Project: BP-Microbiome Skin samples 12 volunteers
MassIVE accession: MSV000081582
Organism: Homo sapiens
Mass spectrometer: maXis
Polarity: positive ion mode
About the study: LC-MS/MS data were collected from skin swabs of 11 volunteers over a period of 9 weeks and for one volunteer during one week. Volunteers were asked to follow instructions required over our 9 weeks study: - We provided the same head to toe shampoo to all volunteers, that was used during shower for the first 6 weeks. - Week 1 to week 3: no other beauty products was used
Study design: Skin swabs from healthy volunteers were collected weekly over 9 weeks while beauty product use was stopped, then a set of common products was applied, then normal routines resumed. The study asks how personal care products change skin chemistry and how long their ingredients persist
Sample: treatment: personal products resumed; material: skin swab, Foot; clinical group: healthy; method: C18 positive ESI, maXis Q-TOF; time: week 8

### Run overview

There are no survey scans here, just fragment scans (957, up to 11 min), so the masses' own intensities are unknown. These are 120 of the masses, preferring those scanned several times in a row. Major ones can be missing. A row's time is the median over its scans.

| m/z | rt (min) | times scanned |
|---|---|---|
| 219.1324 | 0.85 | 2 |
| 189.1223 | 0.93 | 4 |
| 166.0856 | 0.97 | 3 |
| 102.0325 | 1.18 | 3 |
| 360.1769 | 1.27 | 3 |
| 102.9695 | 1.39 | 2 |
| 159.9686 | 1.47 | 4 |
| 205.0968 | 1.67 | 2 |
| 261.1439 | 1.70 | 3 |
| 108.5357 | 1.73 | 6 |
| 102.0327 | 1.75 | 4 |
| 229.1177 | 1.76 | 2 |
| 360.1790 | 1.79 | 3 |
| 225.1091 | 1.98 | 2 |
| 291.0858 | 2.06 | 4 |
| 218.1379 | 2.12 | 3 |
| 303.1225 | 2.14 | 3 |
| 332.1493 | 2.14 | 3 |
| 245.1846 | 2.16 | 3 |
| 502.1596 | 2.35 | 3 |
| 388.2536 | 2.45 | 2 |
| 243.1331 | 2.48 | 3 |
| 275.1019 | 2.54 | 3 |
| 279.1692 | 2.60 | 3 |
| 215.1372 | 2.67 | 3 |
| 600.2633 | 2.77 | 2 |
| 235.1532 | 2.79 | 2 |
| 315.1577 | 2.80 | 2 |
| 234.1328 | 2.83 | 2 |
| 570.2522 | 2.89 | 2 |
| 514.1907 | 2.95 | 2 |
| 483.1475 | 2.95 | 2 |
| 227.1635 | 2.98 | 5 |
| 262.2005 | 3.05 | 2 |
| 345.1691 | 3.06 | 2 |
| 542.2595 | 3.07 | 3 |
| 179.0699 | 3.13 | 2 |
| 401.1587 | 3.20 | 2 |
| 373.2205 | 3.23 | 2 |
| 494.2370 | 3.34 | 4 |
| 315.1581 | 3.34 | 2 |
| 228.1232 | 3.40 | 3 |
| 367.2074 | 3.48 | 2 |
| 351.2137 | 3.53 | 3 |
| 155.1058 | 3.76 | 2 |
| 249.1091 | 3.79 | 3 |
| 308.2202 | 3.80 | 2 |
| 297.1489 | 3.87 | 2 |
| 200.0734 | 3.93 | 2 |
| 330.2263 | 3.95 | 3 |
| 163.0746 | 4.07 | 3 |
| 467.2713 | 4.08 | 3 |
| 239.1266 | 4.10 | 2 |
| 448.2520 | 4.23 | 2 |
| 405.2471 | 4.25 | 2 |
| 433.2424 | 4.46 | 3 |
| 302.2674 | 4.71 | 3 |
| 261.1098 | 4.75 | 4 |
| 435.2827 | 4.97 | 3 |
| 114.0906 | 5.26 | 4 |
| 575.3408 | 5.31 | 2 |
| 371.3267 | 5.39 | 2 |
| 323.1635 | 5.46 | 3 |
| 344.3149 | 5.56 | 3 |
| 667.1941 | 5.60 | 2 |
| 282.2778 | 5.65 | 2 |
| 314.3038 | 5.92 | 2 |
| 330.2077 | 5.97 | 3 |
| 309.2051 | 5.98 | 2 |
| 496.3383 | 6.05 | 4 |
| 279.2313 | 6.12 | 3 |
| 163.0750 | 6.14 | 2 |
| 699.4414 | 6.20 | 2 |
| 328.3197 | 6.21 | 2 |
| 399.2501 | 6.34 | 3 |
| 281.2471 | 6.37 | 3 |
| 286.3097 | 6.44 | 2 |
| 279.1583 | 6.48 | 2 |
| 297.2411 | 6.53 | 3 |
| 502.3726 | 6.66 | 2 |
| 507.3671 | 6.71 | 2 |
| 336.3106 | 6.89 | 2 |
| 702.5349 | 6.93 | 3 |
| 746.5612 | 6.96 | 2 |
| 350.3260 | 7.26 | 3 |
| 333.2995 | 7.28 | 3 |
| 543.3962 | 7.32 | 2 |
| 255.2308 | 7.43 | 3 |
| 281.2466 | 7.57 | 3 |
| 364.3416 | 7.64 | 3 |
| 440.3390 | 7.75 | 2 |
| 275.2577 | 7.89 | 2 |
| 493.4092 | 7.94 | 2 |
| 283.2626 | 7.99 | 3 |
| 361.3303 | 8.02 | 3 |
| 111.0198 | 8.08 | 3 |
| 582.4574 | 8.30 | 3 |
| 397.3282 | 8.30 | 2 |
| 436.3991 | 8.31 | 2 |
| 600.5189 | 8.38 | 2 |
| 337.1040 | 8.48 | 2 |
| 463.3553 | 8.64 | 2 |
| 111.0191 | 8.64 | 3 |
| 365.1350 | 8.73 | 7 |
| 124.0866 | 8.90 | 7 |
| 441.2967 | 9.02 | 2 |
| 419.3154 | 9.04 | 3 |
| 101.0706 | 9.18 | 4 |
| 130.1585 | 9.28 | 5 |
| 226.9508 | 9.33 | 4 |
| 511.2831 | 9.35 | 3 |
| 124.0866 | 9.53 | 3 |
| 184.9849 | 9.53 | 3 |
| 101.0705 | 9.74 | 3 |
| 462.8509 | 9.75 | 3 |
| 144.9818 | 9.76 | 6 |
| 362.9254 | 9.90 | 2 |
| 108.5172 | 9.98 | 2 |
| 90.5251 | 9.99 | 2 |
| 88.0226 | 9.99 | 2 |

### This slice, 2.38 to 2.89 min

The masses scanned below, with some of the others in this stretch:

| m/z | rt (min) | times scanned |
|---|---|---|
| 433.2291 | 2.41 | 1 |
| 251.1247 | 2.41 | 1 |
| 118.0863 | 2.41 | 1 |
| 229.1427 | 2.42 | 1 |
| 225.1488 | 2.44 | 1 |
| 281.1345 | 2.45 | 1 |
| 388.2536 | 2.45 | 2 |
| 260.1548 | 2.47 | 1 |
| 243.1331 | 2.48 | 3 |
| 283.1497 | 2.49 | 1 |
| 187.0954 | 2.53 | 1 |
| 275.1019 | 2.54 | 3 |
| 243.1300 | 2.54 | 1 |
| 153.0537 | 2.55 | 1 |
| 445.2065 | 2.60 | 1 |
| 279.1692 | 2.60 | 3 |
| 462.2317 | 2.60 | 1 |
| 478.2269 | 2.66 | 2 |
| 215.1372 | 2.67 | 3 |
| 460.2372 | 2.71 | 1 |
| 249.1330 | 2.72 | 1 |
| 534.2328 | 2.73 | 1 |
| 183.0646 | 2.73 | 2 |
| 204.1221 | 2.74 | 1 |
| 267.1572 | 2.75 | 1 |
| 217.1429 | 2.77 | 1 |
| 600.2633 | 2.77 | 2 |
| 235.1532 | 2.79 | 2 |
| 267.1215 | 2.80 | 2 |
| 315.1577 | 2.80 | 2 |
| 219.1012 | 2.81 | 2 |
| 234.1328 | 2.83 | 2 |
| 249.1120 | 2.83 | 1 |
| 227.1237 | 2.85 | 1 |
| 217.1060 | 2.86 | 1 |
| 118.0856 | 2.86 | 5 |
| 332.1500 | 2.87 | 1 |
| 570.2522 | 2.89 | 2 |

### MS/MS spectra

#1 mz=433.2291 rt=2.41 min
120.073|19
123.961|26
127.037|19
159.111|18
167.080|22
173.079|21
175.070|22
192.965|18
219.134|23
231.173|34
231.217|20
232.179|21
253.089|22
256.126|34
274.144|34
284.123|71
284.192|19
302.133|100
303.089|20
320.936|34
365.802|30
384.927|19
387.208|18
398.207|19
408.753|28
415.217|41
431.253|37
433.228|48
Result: Neutral losses: H2O to 415.217. Formula candidates: C18H33N4O8+ 0.11. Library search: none.

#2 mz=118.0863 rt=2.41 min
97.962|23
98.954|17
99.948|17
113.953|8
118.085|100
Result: Ion formula C5H12NO2+; adduct and structure open.

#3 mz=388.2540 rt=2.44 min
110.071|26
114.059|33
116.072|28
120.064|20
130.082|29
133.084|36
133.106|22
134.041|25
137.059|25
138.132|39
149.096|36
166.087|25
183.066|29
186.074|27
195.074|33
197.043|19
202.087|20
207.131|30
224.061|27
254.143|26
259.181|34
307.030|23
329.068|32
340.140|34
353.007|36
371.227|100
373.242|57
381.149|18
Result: Best ion formula, uncertain: C16H38NO9+. A better scan would help confirm this.

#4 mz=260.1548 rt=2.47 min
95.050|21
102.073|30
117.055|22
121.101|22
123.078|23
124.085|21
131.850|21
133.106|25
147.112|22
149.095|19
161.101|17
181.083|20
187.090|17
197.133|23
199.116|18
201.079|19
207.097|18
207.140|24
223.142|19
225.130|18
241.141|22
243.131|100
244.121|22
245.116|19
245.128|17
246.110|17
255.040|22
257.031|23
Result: Small ions: 147.112 C6H15N2O2+, 95.050 C6H7O+. No confident formula. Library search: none.

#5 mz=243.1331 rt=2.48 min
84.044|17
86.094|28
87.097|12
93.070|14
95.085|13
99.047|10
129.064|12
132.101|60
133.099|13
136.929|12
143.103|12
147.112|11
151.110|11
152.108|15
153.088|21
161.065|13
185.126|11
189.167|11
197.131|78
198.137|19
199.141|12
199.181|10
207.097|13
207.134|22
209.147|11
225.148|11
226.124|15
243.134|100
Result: Best ion formula, uncertain: C11H19N2O4+.

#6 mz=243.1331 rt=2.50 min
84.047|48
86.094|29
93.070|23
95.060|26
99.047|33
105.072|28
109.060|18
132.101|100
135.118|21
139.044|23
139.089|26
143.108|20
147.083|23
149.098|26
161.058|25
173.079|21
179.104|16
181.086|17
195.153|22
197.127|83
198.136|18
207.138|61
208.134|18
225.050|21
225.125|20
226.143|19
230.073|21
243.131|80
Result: Ion C11H19N2O4+, likely [M+H]+ of C11H18N2O4; structure open.

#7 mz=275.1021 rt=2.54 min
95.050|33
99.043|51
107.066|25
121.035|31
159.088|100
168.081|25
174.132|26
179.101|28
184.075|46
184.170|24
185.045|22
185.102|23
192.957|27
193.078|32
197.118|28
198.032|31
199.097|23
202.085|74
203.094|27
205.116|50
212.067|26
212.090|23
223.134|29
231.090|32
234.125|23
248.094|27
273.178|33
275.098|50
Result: Formula candidates: C14H15N2O4+ 0.72. The first would be C14H14N2O4 as [M+H]+. Under C14H15N2O4+: assigned ions: 202.085 C12H12NO2+, 184.075 C12H10NO+, 168.081 C12H10N+, 99.043 C5H7O2+, 95.050 C6H7O+. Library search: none.

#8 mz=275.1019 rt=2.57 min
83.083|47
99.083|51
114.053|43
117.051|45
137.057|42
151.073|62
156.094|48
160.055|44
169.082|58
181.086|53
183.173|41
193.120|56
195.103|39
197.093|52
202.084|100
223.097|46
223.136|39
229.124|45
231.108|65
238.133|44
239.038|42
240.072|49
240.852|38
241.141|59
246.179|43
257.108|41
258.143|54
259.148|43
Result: Best ion formula, uncertain: C14H15N2O4+. A better scan would help confirm this. Some main peaks are unassigned, so the spectrum may be mixed.

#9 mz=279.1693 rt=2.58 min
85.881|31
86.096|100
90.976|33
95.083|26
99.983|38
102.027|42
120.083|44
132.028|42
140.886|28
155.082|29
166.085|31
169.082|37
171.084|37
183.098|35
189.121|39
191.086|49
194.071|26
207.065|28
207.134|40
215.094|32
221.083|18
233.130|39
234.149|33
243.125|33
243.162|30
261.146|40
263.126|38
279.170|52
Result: Best ion formula, uncertain: C15H23N2O3+. A better scan would help confirm this. Some main peaks are unassigned, so the spectrum may be mixed.

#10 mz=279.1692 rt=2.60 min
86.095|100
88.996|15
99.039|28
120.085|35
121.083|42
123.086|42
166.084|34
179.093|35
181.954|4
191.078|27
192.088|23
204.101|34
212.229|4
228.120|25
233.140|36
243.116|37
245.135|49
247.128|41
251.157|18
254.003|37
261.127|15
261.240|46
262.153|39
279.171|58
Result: Best ion formula, uncertain: C15H23N2O3+. A better scan would help confirm this. Some main peaks are unassigned, so the spectrum may be mixed.

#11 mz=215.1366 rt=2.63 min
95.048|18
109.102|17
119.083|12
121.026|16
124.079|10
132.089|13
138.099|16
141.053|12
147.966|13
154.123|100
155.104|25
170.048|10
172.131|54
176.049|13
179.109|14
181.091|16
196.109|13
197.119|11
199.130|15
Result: Neutral losses: HNCO to 172.131. No confident formula. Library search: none.

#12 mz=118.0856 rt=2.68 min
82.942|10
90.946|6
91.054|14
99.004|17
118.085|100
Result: Best ion formula, uncertain: C5H12NO2+.

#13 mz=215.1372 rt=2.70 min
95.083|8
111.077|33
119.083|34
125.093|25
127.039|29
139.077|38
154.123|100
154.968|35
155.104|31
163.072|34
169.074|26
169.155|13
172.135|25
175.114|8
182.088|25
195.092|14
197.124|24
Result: Ion formula C10H19N2O3+; adduct and structure open. A better scan would help confirm this.

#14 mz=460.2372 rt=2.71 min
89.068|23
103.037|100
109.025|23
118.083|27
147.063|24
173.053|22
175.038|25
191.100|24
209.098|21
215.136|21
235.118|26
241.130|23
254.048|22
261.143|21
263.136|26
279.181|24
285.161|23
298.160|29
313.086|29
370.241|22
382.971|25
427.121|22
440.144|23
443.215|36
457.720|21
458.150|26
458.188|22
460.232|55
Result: No confident formula. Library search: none.

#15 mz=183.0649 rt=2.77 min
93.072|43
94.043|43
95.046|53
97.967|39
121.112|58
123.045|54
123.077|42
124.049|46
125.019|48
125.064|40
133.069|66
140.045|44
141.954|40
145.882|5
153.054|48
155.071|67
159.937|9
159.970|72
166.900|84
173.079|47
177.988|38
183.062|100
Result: Neutral losses: CO to 155.071, CH2O to 153.054, C2H4O2 to 123.045. No confident formula. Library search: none.

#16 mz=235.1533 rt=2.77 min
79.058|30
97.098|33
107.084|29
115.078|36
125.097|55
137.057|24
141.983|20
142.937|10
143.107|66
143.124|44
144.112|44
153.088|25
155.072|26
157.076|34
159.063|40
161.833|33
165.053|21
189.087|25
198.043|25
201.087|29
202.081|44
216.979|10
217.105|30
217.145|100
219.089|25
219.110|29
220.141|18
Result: Best ion formula, uncertain: C11H23O5+. Some main peaks are unassigned, so the spectrum may be mixed.

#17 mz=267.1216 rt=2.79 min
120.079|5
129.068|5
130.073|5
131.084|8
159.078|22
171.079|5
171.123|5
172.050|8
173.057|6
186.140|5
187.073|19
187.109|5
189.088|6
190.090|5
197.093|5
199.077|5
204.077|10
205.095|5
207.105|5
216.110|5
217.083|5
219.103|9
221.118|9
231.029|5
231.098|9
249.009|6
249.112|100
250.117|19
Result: Ion formula C14H19O5+; adduct and structure open. A better scan would help confirm this. Confidence 0.95.
Annotated peaks: m/z 249.112 C14H17O4+ loss of H2O; m/z 221.118 C13H17O3+ loss of CH2O2; m/z 219.103 C13H15O3+ loss of CH4O2; m/z 199.077 C13H11O2+; m/z 171.079 C12H11O+; m/z 131.084 C10H11+

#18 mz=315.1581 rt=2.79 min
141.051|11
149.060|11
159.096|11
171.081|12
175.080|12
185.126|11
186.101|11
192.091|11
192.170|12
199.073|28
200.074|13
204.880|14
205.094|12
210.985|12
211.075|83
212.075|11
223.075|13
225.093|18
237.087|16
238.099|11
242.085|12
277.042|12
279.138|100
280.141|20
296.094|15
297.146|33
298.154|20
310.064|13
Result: Ion C19H23O4+, likely [M+H]+ of C19H22O4; structure open. Some main peaks are unassigned, so the spectrum may be mixed.

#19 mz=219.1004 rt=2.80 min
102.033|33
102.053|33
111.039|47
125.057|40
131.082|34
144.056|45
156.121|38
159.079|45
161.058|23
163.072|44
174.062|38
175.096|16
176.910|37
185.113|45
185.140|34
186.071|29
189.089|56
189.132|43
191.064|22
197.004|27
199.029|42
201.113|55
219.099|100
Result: Ion formula C13H15O3+; adduct and structure open. A better scan would help confirm this. Some main peaks are unassigned, so the spectrum may be mixed.

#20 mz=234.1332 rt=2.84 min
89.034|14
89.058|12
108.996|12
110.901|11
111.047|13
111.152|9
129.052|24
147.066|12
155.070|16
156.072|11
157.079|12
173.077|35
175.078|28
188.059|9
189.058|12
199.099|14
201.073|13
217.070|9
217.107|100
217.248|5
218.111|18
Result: Best ion formula, uncertain: C10H20NO5+. Some main peaks are unassigned, so the spectrum may be mixed.

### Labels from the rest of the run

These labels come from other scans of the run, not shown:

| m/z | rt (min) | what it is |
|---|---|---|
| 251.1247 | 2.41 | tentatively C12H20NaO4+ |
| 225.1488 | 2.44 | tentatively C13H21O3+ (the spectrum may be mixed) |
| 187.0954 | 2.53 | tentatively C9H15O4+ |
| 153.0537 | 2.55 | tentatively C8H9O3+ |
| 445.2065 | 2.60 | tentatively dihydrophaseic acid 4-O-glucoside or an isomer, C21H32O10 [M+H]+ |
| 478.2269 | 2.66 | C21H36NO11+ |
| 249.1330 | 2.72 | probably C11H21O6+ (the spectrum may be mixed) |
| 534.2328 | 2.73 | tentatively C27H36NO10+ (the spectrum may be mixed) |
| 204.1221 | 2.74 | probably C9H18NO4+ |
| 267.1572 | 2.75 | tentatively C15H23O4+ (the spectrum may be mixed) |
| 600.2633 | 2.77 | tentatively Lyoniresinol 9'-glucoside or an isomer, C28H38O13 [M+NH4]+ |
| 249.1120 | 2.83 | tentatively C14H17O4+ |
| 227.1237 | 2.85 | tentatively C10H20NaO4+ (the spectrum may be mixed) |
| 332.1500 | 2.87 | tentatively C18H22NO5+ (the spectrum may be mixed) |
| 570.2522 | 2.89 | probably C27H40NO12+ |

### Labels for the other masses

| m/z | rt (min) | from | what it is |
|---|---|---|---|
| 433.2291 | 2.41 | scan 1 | unknown |
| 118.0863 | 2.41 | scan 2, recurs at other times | probably C5H12NO2+ (perhaps background, or a peak's tail) |
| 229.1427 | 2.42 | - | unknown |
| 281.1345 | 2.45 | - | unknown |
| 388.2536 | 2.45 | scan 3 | tentatively C16H38NO9+ |
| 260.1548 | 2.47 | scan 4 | unknown |
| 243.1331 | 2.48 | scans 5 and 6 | probably C11H18N2O4 [M+H]+ |
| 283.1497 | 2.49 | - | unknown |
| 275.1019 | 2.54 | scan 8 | tentatively C14H15N2O4+ (the spectrum may be mixed) |
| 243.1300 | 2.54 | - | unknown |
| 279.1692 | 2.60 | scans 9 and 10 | tentatively C15H23N2O3+ (the spectrum may be mixed) |
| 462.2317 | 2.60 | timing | probably [M+NH4]+ of the molecule that gives 445.2065 (tentatively dihydrophaseic acid 4-O-glucoside or an isomer) |
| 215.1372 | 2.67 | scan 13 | probably C10H19N2O3+ |
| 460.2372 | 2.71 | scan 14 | unknown |
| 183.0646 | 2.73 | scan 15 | unknown |
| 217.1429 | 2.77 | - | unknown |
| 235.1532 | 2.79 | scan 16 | tentatively C11H23O5+ (the spectrum may be mixed) |
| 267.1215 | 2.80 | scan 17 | probably C14H19O5+ |
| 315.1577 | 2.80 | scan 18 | probably C19H22O4 [M+H]+ (the spectrum may be mixed) |
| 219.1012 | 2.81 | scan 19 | probably C13H15O3+ (the spectrum may be mixed) |
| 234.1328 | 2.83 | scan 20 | tentatively C10H20NO5+ (the spectrum may be mixed) |
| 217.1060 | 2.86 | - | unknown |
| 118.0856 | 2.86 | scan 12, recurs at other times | tentatively C5H12NO2+ (perhaps background, or a peak's tail) |

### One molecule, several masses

- At 2.60 min, 2 masses probably come from one molecule, tentatively dihydrophaseic acid 4-O-glucoside or an isomer (C21H32O10): 445.2065 [M+H]+ and 462.2317 [M+NH4]+.